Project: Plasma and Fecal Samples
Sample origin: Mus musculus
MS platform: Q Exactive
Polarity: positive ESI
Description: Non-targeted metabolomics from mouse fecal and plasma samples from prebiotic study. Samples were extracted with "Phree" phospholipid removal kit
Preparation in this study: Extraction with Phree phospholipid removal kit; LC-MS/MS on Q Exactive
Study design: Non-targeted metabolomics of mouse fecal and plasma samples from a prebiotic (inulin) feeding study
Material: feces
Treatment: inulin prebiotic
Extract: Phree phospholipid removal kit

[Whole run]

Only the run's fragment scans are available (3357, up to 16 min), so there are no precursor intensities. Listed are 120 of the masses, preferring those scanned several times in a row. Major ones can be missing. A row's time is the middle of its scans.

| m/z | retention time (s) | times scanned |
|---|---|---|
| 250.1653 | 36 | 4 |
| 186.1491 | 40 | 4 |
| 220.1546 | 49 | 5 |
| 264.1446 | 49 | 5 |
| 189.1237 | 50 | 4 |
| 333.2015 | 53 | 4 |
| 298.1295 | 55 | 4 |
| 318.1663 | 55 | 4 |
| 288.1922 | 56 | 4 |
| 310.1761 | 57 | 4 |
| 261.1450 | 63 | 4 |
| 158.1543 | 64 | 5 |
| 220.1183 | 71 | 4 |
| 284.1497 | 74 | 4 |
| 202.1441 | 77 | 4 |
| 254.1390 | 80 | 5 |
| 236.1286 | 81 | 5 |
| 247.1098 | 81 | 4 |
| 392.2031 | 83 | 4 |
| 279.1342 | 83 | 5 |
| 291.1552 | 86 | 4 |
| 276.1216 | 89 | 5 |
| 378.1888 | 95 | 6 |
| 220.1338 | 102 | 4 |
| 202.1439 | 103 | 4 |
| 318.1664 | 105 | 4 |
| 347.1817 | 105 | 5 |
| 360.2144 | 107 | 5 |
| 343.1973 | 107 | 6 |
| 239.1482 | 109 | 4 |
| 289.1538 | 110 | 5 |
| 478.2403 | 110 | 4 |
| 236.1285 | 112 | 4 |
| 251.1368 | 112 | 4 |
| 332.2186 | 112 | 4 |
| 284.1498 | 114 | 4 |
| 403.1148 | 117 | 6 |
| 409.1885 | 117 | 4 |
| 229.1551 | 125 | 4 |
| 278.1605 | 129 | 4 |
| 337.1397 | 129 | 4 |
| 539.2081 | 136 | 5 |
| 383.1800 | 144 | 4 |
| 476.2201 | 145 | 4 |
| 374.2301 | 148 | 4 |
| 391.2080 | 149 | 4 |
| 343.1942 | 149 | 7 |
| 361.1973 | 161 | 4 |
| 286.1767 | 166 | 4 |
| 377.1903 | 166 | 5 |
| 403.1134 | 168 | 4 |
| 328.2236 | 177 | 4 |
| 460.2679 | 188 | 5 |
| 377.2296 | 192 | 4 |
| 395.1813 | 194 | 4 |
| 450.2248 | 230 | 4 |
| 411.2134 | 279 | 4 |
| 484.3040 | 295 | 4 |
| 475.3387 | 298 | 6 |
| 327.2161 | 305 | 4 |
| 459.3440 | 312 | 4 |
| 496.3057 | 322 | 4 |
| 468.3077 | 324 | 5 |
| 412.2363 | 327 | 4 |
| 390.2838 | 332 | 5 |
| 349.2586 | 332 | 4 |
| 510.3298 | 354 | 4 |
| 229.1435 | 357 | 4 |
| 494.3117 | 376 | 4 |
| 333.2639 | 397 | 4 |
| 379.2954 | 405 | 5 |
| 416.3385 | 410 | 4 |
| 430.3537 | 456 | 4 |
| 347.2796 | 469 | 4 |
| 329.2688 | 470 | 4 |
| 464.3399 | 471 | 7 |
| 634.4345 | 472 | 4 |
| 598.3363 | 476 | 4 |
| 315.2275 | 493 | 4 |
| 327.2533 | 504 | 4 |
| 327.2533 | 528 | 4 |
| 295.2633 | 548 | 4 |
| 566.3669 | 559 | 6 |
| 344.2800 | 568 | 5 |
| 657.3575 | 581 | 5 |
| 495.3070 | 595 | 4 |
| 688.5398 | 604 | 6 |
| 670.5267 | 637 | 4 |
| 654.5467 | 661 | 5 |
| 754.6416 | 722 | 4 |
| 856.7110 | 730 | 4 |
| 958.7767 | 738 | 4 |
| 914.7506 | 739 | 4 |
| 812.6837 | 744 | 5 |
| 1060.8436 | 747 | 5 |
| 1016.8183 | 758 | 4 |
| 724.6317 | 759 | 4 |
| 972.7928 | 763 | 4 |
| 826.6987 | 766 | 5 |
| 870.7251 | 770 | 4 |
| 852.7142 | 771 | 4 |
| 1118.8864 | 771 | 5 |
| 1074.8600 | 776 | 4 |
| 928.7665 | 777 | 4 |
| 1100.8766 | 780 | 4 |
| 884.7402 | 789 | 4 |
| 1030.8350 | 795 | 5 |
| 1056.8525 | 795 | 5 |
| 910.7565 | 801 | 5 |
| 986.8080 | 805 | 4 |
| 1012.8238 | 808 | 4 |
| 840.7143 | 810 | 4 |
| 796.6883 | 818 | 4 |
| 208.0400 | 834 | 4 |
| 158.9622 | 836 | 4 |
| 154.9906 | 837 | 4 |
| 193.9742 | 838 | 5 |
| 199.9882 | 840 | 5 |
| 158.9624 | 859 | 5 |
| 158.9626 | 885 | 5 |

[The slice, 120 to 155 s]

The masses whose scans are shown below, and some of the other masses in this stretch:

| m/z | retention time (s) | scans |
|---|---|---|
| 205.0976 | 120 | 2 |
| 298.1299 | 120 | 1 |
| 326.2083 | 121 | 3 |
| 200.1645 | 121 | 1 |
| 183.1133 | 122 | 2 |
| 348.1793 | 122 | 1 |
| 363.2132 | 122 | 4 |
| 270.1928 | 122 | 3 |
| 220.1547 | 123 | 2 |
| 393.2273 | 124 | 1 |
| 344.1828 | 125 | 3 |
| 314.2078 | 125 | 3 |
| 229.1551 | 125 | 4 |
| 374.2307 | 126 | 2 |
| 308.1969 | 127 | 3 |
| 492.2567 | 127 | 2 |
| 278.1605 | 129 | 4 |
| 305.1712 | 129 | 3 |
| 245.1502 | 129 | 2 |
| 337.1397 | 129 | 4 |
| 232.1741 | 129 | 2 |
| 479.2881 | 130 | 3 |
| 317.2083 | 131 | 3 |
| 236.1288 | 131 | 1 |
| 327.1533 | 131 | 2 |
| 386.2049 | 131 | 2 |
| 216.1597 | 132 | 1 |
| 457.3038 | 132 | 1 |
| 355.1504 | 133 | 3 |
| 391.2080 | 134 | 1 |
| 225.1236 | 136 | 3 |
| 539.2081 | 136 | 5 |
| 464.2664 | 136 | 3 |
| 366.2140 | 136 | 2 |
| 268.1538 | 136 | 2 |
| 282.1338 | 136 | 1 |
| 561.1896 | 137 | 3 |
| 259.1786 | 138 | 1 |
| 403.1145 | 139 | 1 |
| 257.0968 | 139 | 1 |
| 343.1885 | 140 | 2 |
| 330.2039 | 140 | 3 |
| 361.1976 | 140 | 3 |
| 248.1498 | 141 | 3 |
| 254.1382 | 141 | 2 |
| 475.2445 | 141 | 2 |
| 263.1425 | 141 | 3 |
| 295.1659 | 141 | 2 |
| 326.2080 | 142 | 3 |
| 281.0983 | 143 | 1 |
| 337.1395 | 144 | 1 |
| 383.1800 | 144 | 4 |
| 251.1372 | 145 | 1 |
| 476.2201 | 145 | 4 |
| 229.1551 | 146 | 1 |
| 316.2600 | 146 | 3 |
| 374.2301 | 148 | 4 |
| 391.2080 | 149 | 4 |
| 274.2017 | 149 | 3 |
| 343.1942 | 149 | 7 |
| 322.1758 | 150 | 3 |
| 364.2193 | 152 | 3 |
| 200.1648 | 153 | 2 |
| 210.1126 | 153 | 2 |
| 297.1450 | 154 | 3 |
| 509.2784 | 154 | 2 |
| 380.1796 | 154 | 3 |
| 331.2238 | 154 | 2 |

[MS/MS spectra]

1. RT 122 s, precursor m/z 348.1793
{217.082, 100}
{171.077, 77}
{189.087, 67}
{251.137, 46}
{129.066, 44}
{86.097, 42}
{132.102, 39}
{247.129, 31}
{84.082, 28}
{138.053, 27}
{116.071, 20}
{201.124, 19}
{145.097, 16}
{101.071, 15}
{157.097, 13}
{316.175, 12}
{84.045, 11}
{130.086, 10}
Fragments with one fitting formula: 171.077 C7H11N2O3+, 145.097 C6H13N2O2+, 132.102 C6H14NO2+, 129.066 C5H9N2O2+, 116.071 C5H10NO2+, 101.071 C4H9N2O+, 86.097 C5H12N+, 84.082 C5H10N+, 84.045 C4H6NO+.

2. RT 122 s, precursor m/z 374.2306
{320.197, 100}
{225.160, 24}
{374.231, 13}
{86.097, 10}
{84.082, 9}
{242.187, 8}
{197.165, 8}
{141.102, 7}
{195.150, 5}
Fragments with one fitting formula: 86.097 C5H12N+, 84.082 C5H10N+. Tentative formulas, best first: C17H32N3O6+, score 0.40.

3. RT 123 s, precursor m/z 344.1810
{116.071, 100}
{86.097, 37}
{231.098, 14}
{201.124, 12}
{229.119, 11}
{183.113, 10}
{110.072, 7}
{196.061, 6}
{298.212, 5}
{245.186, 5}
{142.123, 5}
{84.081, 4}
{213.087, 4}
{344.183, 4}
C15H26N3O6+; most likely C15H25N3O6 as [M+H]+. No structure assigned.
Possible structures for C15H25N3O6 [M+H]+ (probability):
Ile-Asp-Pro, CCC(C)C(N)C(=O)NC(CC(=O)O)C(=O)N1CCCC1C(=O)O 18%
Leu-Asp-Pro, CC(C)CC(N)C(=O)NC(CC(=O)O)C(=O)N1CCCC1C(=O)O 17%
not listed 65%
Peak formulas, by exact mass:
344.183 precursor
245.186 C12H25N2O3+ loss of C3HNO3
231.098 C9H15N2O5+
229.119 C10H17N2O4+
213.087 C9H13N2O4+
201.124 C9H17N2O3+
196.061 C9H10NO4+
183.113 C9H15N2O2+
142.123 C8H16NO+
116.071 C5H10NO2+
110.072 C5H8N3+
86.097 C5H12N+
84.081 C5H10N+

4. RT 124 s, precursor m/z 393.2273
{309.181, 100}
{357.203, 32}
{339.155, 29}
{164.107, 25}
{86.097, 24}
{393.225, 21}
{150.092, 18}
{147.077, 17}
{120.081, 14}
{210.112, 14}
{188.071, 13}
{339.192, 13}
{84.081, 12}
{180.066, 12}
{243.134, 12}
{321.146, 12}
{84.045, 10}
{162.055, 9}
Fragments with one fitting formula: 147.077 C5H11N2O3+, 120.081 C8H10N+, 86.097 C5H12N+, 84.081 C5H10N+, 84.045 C4H6NO+.

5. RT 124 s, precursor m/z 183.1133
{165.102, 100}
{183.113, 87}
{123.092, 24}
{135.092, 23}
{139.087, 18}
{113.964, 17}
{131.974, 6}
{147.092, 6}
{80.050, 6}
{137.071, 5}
The ion is C9H15N2O2+.
Peak formulas, by exact mass:
183.113 precursor
165.102 C9H13N2O+ loss of H2O
147.092 C9H11N2+ loss of 2 H2O
139.087 C7H11N2O+ loss of C2H4O
137.071 C7H9N2O+ loss of C2H6O
135.092 C8H11N2+ loss of CH4O2
123.092 C7H11N2+ loss of C2H4O2
80.050 C5H6N+

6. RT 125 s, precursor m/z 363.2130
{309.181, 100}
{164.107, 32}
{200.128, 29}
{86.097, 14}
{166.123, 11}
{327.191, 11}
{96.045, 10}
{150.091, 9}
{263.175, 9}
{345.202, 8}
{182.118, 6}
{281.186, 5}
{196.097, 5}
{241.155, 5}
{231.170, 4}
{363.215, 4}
C16H31N2O7+; most likely C16H30N2O7 as [M+H]+. No structure assigned.
Peak formulas, by exact mass:
363.215 precursor
345.202 C16H29N2O6+ loss of H2O
327.191 C16H27N2O5+ loss of 2 H2O
309.181 C16H25N2O4+ loss of 3 H2O
281.186 C15H25N2O3+
263.175 C15H23N2O2+
241.155 C12H21N2O3+
231.170 C11H23N2O3+
200.128 C10H18NO3+
196.097 C10H14NO3+
182.118 C10H16NO2+
166.123 C10H16NO+
164.107 C10H14NO+
150.091 C9H12NO+
96.045 C5H6NO+
86.097 C5H12N+

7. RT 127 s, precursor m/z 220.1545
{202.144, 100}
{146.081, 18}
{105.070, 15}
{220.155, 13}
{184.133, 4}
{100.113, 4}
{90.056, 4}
C10H22NO4+; most likely C10H21NO4 as [M+H]+. No structure assigned.
Peak formulas, by exact mass:
220.155 precursor
202.144 C10H20NO3+ loss of H2O
184.133 C10H18NO2+ loss of 2 H2O
146.081 C6H12NO3+ loss of C4H10O
105.070 C8H9+
100.113 C6H14N+
90.056 C3H8NO2+

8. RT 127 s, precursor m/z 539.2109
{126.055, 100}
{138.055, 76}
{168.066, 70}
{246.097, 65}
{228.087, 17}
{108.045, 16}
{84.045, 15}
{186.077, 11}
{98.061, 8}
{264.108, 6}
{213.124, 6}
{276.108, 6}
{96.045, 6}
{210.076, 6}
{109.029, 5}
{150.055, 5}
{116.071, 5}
Level 3: C21H34N2O14 | [M+H]+ | (DAG)(NAM)-None or isomer | CC(=O)NC1C(OC2C(CO)OC(O)C(NC(C)=O)C2OC(C)C(=O)O)OC(COC(C)=O)C(O)C1O.
Peak formulas, by exact mass:
246.097 C10H16NO6+
228.087 C10H14NO5+
168.066 C8H10NO3+
138.055 C7H8NO2+
126.055 C6H8NO2+
108.045 C6H6NO+
84.045 C4H6NO+

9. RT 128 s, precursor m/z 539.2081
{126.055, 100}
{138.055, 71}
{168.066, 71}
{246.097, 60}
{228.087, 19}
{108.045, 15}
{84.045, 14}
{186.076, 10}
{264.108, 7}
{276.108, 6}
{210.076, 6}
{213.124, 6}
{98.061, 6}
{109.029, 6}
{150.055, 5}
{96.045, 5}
Formula C21H34N2O14, ion [M+H]+. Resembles (DAG)(NAM)-None (OC1OC(CO)C(OC2OC(COC(C)=O)C(O)C(O)C2NC(C)=O)C(OC(C)C(=O)O)C1NC(C)=O) but not peak for peak; possibly an isomer.
Peak formulas, by exact mass:
246.097 C10H16NO6+
228.087 C10H14NO5+
168.066 C8H10NO3+
138.055 C7H8NO2+
126.055 C6H8NO2+
108.045 C6H6NO+
84.045 C4H6NO+

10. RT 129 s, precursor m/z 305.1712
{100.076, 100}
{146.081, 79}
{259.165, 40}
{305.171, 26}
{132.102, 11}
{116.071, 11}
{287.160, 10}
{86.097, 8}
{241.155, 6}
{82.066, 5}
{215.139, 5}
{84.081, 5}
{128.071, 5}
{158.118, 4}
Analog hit: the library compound | CC(NC(C(=O)O)C(C)O)C(=O)O | [M+H]+ | delta +113.0841 | +C6H11NO. So [M+H]+ of C13H24N2O6. The link is tentative.
Peak formulas, by exact mass:
305.171 precursor
287.160 C13H23N2O5+ loss of H2O
259.165 C12H23N2O4+ loss of CH2O2
241.155 C12H21N2O3+ loss of CH2O2 + H2O
215.139 C10H19N2O3+ loss of C3H6O3
146.081 C6H12NO3+
128.071 C6H10NO2+
100.076 C5H10NO+
84.081 C5H10N+
82.066 C5H8N+

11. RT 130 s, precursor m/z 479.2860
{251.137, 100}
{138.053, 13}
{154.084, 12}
The ion is C22H40N4NaO6+.
Peak formulas, by exact mass:
154.084 C6H13NNaO2+
138.053 C5H9NNaO2+

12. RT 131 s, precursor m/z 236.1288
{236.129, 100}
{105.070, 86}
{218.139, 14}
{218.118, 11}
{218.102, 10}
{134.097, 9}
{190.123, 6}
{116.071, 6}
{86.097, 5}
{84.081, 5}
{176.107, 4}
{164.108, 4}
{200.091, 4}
Best ion formula, uncertain: C13H18NO3+.
Peak formulas, by exact mass:
236.129 precursor
218.118 C13H16NO2+ loss of H2O
190.123 C12H16NO+ loss of CH2O2
176.107 C11H14NO+ loss of C2H4O2
164.108 C10H14NO+ loss of C3H4O2
134.097 C9H12N+
116.071 C5H10NO2+
105.070 C8H9+
86.097 C5H12N+
84.081 C5H10N+

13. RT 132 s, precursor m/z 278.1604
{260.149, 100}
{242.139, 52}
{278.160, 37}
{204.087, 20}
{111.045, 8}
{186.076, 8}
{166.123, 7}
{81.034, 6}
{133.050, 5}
Best ion formula, uncertain: C12H24NO6+.
Peak formulas, by exact mass:
278.160 precursor
260.149 C12H22NO5+ loss of H2O
242.139 C12H20NO4+ loss of 2 H2O
204.087 C8H14NO5+ loss of C4H10O
166.123 C10H16NO+
133.050 C5H9O4+
111.045 C6H7O2+
81.034 C5H5O+

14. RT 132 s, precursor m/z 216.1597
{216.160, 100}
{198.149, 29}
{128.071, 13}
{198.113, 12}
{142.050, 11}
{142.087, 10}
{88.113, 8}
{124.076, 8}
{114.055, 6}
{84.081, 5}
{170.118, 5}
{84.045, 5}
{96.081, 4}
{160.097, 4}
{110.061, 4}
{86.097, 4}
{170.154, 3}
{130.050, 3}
C11H22NO3+; most likely C11H21NO3 as [M+H]+. No structure assigned.
Peak formulas, by exact mass:
216.160 precursor
198.149 C11H20NO2+ loss of H2O
170.154 C10H20NO+ loss of CH2O2
170.118 C9H16NO2+ loss of C2H6O
160.097 C7H14NO3+ loss of C4H8
142.087 C7H12NO2+ loss of C4H10O
130.050 C5H8NO3+ loss of C6H14
128.071 C6H10NO2+ loss of C5H12O
114.055 C5H8NO2+
110.061 C6H8NO+
96.081 C6H10N+
88.113 C5H14N+
86.097 C5H12N+
84.081 C5H10N+
84.045 C4H6NO+

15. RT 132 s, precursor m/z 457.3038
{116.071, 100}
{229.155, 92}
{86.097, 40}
The ion is C22H41N4O6+. Likely class: Carboxylic acids and derivatives.
Peak formulas, by exact mass:
229.155 C11H21N2O3+
116.071 C5H10NO2+
86.097 C5H12N+

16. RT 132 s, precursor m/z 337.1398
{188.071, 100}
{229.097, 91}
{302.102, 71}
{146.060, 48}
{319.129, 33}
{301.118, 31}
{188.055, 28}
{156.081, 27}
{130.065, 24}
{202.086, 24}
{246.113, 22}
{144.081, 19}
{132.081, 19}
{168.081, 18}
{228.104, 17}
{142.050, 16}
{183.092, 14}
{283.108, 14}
C16H21N2O6+; most likely C16H20N2O6 as [M+H]+. No structure assigned.
Possible structures for C16H20N2O6 [M+H]+ (probability):
NC(Cc1cn(C2OCC(O)C(O)C2O)c2ccccc12)C(=O)O 8%
NC(Cc1c(C2OCC(O)C(O)C2O)[nH]c2ccccc12)C(=O)O 8%
NC(Cc1cn(C2OC(CO)C(O)C2O)c2ccccc12)C(=O)O (in silico) 5%
O=C(O)C1Cc2c([nH]c3ccccc23)C(C(O)C(O)C(O)CO)N1 5%
not listed 74%
Peak formulas, by exact mass:
319.129 C16H19N2O5+ loss of H2O
302.102 C16H16NO5+ loss of H2O + NH3
301.118 C16H17N2O4+ loss of 2 H2O
283.108 C16H15N2O3+ loss of 3 H2O
246.113 C14H16NO3+ loss of C2H5NO3
229.097 C13H13N2O2+
228.104 C14H14NO2+
202.086 C12H12NO2+
188.071 C11H10NO2+
188.055 C7H10NO5+
183.092 C12H11N2+
168.081 C12H10N+
156.081 C11H10N+
146.060 C9H8NO+
144.081 C10H10N+
142.050 C6H8NO3+
132.081 C9H10N+
130.065 C9H8N+

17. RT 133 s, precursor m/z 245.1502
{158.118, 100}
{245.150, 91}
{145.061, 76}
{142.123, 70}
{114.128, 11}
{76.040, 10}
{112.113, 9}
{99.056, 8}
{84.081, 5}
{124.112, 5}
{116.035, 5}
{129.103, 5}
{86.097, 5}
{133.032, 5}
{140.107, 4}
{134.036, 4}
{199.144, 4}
C11H21N2O4+; most likely C11H20N2O4 as [M+H]+. No structure assigned.
Peak formulas, by exact mass:
245.150 precursor
199.144 C10H19N2O2+ loss of CH2O2
158.118 C8H16NO2+ loss of C3H5NO2
145.061 C5H9N2O3+
142.123 C8H16NO+
140.107 C8H14NO+
129.103 C6H13N2O+
124.112 C8H14N+
116.035 C4H6NO3+
114.128 C7H16N+
112.113 C7H14N+
99.056 C4H7N2O+
86.097 C5H12N+
84.081 C5H10N+
76.040 C2H6NO2+

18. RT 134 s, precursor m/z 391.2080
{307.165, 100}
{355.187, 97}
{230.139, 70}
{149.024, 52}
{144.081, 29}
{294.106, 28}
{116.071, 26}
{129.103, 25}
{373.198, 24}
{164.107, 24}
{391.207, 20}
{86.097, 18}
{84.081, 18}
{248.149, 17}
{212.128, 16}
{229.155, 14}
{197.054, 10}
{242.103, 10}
C17H31N2O8+; most likely C17H30N2O8 as [M+H]+. No structure assigned.
Possible structures for C17H30N2O8 [M+H]+ (probability):
CC(C)CC(NCC(=O)C(O)C(O)C(O)CO)C(=O)N1CCCC1C(=O)O (in silico) 15%
not listed 85%
Peak formulas, by exact mass:
391.207 precursor
373.198 C17H29N2O7+ loss of H2O
355.187 C17H27N2O6+ loss of 2 H2O
307.165 C16H23N2O4+
248.149 C11H22NO5+
242.103 C11H16NO5+
230.139 C11H20NO4+
229.155 C11H21N2O3+
212.128 C11H18NO3+
164.107 C10H14NO+
149.024 C8H5O3+
144.081 C10H10N+
129.103 C6H13N2O+
116.071 C5H10NO2+
86.097 C5H12N+
84.081 C5H10N+

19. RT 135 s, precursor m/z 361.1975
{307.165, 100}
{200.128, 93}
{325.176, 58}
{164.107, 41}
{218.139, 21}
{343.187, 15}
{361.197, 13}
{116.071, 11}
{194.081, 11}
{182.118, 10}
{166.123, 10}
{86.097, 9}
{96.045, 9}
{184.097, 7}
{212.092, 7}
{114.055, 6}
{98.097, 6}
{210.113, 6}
C16H29N2O7+; most likely C16H28N2O7 as [M+H]+. No structure assigned.
Peak formulas, by exact mass:
361.197 precursor
343.187 C16H27N2O6+ loss of H2O
325.176 C16H25N2O5+ loss of 2 H2O
307.165 C16H23N2O4+ loss of 3 H2O
218.139 C10H20NO4+
212.092 C10H14NO4+
210.113 C11H16NO3+
200.128 C10H18NO3+
194.081 C10H12NO3+
184.097 C9H14NO3+
182.118 C10H16NO2+
166.123 C10H16NO+
164.107 C10H14NO+
116.071 C5H10NO2+
114.055 C5H8NO2+
98.097 C6H12N+
96.045 C5H6NO+
86.097 C5H12N+

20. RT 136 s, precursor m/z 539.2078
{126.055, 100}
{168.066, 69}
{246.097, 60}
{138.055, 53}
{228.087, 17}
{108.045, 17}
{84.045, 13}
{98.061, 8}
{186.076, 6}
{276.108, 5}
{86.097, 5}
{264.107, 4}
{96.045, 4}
[M+H]+ of (DAG)(NAM)-None (C21H34N2O14); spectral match. CC(=O)NC1C(OC2C(CO)OC(O)C(NC(C)=O)C2OC(C)C(=O)O)OC(COC(C)=O)C(O)C1O.
Peak formulas, by exact mass:
246.097 C10H16NO6+ (piece *C1OC(COC(C)=O)C(O)C(O)C1NC(C)=O)
228.087 C10H14NO5+
168.066 C8H10NO3+
138.055 C7H8NO2+
126.055 C6H8NO2+
108.045 C6H6NO+
84.045 C4H6NO+

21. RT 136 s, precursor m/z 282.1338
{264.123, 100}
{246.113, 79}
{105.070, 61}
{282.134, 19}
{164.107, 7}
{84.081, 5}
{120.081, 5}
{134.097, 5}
C14H20NO5+; most likely C14H19NO5 as [M+H]+. No structure assigned.
Peak formulas, by exact mass:
282.134 precursor
264.123 C14H18NO4+ loss of H2O
246.113 C14H16NO3+ loss of 2 H2O
164.107 C10H14NO+
134.097 C9H12N+
120.081 C8H10N+
105.070 C8H9+
84.081 C5H10N+

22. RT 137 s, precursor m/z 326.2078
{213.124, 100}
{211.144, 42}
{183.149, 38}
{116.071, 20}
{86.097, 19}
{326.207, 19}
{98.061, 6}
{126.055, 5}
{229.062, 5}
C16H28N3O4+; most likely C16H27N3O4 as [M+H]+. No structure assigned. Likely class: Polypeptides.
Possible structures for C16H27N3O4 [M+H]+ (probability):
Ile-Pro-Pro, CCC(C)C(N)C(=O)N1CCCC1C(=O)N1CCCC1C(=O)O 47%
Leu-Pro-Pro, CC(C)CC(N)C(=O)N1CCCC1C(=O)N1CCCC1C(=O)O 32%
not listed 21%
Peak formulas, by exact mass:
326.207 precursor
213.124 C10H17N2O3+
211.144 C11H19N2O2+
183.149 C10H19N2O+
126.055 C6H8NO2+
116.071 C5H10NO2+
98.061 C5H8NO+
86.097 C5H12N+

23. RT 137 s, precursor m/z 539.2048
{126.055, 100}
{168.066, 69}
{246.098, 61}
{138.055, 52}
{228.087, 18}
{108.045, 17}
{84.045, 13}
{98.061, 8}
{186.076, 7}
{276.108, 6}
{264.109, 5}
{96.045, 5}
(DAG)(NAM)-None, CC(=O)NC1C(OC2C(CO)OC(O)C(NC(C)=O)C2OC(C)C(=O)O)OC(COC(C)=O)C(O)C1O or a close isomer (C21H34N2O14, [M+H]+).
Possible structures for C21H34N2O14 [M+H]+ (probability):
(DAG)(NAM)-None, CC(=O)NC1C(OC2C(CO)OC(O)C(NC(C)=O)C2OC(C)C(=O)O)OC(COC(C)=O)C(O)C1O 12%
not listed 88%
Peak formulas, by exact mass:
276.108 C11H18NO7+
264.109 C10H18NO7+
246.098 C10H16NO6+
228.087 C10H14NO5+
186.076 C8H12NO4+
168.066 C8H10NO3+
138.055 C7H8NO2+
126.055 C6H8NO2+
108.045 C6H6NO+
98.061 C5H8NO+
96.045 C5H6NO+
84.045 C4H6NO+

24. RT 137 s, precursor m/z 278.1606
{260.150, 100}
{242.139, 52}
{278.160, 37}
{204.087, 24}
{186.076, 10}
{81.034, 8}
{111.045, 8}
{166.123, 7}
Best ion formula, uncertain: C12H24NO6+.
Peak formulas, by exact mass:
278.160 precursor
260.150 C12H22NO5+ loss of H2O
242.139 C12H20NO4+ loss of 2 H2O
204.087 C8H14NO5+ loss of C4H10O
166.123 C10H16NO+
111.045 C6H7O2+
81.034 C5H5O+

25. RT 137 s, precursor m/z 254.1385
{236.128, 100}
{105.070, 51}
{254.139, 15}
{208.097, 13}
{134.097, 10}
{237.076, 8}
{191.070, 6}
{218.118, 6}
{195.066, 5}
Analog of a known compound (OCC(O)C(O)C(O)CNCCc1ccccc1); mass difference -2.0157, -H2. Likely C13H19NO4, observed as [M+H]+. Likely change: two fewer hydrogens (one more ring or double bond). The formula is firmer than the structure.
Peak formulas, by exact mass:
254.139 precursor
236.128 C13H18NO3+ loss of H2O
218.118 C13H16NO2+ loss of 2 H2O
134.097 C9H12N+
105.070 C8H9+

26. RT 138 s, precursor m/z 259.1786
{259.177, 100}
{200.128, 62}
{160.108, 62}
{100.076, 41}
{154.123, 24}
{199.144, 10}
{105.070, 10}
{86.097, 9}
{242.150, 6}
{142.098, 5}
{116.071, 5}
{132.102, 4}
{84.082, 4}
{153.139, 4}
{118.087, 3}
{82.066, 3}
C11H23N4O3+; most likely C11H22N4O3 as [M+H]+. No structure assigned.
Possible structures for C11H22N4O3 [M+H]+ (probability):
CC(C)C(NC(=O)CCCCNC(=N)N)C(=O)O (in silico) 19%
not listed 81%
Peak formulas, by exact mass:
259.177 precursor
242.150 C11H20N3O3+ loss of NH3
200.128 C10H18NO3+ loss of CH5N3
199.144 C10H19N2O2+ loss of CH4N2O
160.108 C6H14N3O2+ loss of C5H9NO
154.123 C9H16NO+
153.139 C9H17N2+
142.098 C6H12N3O+
132.102 C6H14NO2+
118.087 C5H12NO2+
116.071 C5H10NO2+
105.070 C8H9+
100.076 C5H10NO+
86.097 C5H12N+
84.082 C5H10N+
82.066 C5H8N+

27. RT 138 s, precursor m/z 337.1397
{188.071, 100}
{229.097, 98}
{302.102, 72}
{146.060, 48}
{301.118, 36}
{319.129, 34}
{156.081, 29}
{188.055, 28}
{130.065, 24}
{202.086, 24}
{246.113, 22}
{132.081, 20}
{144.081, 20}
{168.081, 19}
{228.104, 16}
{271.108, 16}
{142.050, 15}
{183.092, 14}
C16H21N2O6+; most likely C16H20N2O6 as [M+H]+. No structure assigned.
Possible structures for C16H20N2O6 [M+H]+ (probability):
NC(Cc1cn(C2OCC(O)C(O)C2O)c2ccccc12)C(=O)O 8%
NC(Cc1c(C2OCC(O)C(O)C2O)[nH]c2ccccc12)C(=O)O 8%
NC(Cc1cn(C2OC(CO)C(O)C2O)c2ccccc12)C(=O)O (in silico) 5%
O=C(O)C1Cc2c([nH]c3ccccc23)C(C(O)C(O)C(O)CO)N1 5%
not listed 74%
Peak formulas, by exact mass:
319.129 C16H19N2O5+ loss of H2O
302.102 C16H16NO5+ loss of H2O + NH3
301.118 C16H17N2O4+ loss of 2 H2O
271.108 C15H15N2O3+
246.113 C14H16NO3+ loss of C2H5NO3
229.097 C13H13N2O2+
202.086 C12H12NO2+
188.071 C11H10NO2+
188.055 C7H10NO5+
183.092 C12H11N2+
168.081 C12H10N+
156.081 C11H10N+
146.060 C9H8NO+
144.081 C10H10N+
142.050 C6H8NO3+
132.081 C9H10N+
130.065 C9H8N+

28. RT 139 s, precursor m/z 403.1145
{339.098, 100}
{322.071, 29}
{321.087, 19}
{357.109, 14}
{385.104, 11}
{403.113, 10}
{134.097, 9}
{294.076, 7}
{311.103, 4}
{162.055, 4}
C19H19N2O8+; most likely C19H18N2O8 as [M+H]+. No structure assigned.
Peak formulas, by exact mass:
403.113 precursor
385.104 C19H17N2O7+ loss of H2O
357.109 C18H17N2O6+ loss of CH2O2
339.098 C18H15N2O5+ loss of CH2O2 + H2O
322.071 C18H12NO5+
321.087 C18H13N2O4+
311.103 C17H15N2O4+ loss of C2H4O4
294.076 C17H12NO4+
162.055 C9H8NO2+
134.097 C9H12N+

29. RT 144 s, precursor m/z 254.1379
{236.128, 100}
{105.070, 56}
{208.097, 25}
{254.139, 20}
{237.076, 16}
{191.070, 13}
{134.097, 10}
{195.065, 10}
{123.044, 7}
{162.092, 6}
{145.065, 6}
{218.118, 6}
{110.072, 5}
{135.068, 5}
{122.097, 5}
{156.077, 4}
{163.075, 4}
C13H20NO4+; most likely C13H19NO4 as [M+H]+. No structure assigned. Likely class: Benzene and substituted derivatives.
Peak formulas, by exact mass:
254.139 precursor
236.128 C13H18NO3+ loss of H2O
218.118 C13H16NO2+ loss of 2 H2O
208.097 C11H14NO3+ loss of C2H6O
195.065 C10H11O4+ loss of C3H9N
191.070 C11H11O3+
163.075 C10H11O2+ loss of C3H9NO2
162.092 C10H12NO+ loss of C3H8O3
145.065 C10H9O+
134.097 C9H12N+
123.044 C7H7O2+
122.097 C8H12N+
105.070 C8H9+

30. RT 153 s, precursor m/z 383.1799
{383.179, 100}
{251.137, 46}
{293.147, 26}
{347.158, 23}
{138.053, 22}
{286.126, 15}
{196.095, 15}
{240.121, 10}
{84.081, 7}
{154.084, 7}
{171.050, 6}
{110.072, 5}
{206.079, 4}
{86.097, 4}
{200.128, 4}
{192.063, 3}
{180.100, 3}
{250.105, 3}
This mass peaks at the same time as that of scan 19, and the two masses fit one molecule, C16H28N2O7, as [M+H]+ there and [M+Na]+ here. The ion is then C16H28N2NaO7+.
Peak formulas, by exact mass:
383.179 precursor
293.147 C13H22N2NaO4+ loss of C3H6O3
286.126 C11H21NNaO6+ loss of C5H7NO
251.137 C11H20N2NaO3+
250.105 C11H17NNaO4+
240.121 C10H19NNaO4+
206.079 C9H13NNaO3+
200.128 C10H18NO3+
196.095 C8H15NNaO3+
192.063 C8H11NNaO3+
180.100 C8H15NNaO2+
171.050 C4H11O7+
154.084 C6H13NNaO2+
138.053 C5H9NNaO2+
86.097 C5H12N+
84.081 C5H10N+

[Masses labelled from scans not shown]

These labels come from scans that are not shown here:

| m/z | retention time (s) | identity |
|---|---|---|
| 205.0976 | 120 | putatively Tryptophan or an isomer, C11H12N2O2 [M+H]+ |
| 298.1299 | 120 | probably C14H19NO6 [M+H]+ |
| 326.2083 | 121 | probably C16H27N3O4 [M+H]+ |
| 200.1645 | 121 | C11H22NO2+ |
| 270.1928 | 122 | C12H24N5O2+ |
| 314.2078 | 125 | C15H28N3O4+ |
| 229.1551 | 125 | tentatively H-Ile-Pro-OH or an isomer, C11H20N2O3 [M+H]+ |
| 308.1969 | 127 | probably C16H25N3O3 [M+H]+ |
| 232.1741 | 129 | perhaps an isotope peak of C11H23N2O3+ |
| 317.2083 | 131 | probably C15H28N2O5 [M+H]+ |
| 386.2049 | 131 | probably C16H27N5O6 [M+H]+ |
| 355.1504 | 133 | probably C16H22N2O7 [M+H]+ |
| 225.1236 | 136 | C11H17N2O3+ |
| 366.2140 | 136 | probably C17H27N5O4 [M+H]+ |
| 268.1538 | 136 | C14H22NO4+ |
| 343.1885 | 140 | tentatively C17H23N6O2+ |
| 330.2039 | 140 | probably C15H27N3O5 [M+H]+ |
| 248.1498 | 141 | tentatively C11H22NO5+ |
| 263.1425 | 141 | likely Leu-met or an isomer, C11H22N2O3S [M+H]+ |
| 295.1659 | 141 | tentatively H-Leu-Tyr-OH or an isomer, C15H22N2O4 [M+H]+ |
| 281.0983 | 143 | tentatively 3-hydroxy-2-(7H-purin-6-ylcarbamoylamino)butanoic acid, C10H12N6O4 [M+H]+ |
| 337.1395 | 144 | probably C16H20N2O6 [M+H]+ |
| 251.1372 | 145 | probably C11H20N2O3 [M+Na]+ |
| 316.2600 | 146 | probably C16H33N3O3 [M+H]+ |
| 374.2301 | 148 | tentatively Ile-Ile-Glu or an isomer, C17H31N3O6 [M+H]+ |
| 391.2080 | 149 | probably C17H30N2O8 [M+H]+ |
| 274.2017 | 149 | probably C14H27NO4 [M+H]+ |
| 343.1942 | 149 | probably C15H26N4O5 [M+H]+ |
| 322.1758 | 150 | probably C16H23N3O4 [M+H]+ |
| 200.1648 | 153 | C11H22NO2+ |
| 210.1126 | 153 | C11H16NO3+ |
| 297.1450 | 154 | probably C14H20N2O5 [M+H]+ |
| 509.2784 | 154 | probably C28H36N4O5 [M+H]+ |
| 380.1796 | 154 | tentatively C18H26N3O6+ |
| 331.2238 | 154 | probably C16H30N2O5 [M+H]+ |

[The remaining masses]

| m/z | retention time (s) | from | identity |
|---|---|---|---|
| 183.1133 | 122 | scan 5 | C9H15N2O2+ |
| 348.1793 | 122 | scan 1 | unassigned |
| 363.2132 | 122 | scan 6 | probably C16H30N2O7 [M+H]+ |
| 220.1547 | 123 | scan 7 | probably C10H21NO4 [M+H]+ |
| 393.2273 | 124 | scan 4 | unassigned |
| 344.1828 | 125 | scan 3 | probably C15H25N3O6 [M+H]+ |
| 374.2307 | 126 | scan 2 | unassigned |
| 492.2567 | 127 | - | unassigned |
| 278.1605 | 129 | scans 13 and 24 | tentatively C12H24NO6+ |
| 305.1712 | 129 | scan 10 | probably C13H24N2O6 [M+H]+ |
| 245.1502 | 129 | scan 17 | probably C11H20N2O4 [M+H]+ |
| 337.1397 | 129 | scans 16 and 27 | probably C16H20N2O6 [M+H]+ |
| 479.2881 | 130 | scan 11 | C22H40N4NaO6+ |
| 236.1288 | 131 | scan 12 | tentatively C13H18NO3+ |
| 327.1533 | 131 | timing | probably [M+Na]+ of the molecule that gives 305.1712 (C13H24N2O6) |
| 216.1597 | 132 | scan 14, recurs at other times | probably C11H21NO3 [M+H]+ (perhaps background, or a peak's tail) |
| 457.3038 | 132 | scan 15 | C22H41N4O6+ |
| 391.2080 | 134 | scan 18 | probably C17H30N2O8 [M+H]+ |
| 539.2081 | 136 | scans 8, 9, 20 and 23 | putatively (DAG)(NAM)-None, C21H34N2O14 [M+H]+ |
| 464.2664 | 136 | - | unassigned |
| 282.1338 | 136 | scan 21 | probably C14H19NO5 [M+H]+ |
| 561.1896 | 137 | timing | probably [M+Na]+ of the molecule that gives 539.2081 (putatively (DAG)(NAM)-None) |
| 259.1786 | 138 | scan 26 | probably C11H22N4O3 [M+H]+ |
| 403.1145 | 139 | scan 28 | probably C19H18N2O8 [M+H]+ |
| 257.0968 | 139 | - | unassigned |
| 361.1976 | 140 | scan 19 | probably C16H28N2O7 [M+H]+ |
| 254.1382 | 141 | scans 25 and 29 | probably C13H19NO4 [M+H]+ |
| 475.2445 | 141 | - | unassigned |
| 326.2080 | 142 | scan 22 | probably C16H27N3O4 [M+H]+ |
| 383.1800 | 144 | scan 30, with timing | probably [M+Na]+ of the molecule that gives 361.1976 (C16H28N2O7) |
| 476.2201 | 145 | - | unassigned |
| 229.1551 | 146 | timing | probably [M+H]+ of the molecule that gives 251.1372 (C11H20N2O3) |
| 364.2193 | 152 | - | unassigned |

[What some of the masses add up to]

- At 129 s, 2 masses probably come from one molecule, C13H24N2O6: 305.1712 [M+H]+ and 327.1533 [M+Na]+.
- At 136 s, 2 masses probably come from one molecule, putatively (DAG)(NAM)-None (C21H34N2O14): 539.2081 [M+H]+ and 561.1896 [M+Na]+.
- At 140 s, 2 masses probably come from one molecule, C16H28N2O7: 361.1976 [M+H]+ and 383.1800 [M+Na]+.
- At 145 s, 2 masses probably come from one molecule, C11H20N2O3: 251.1372 [M+Na]+ and 229.1551 [M+H]+.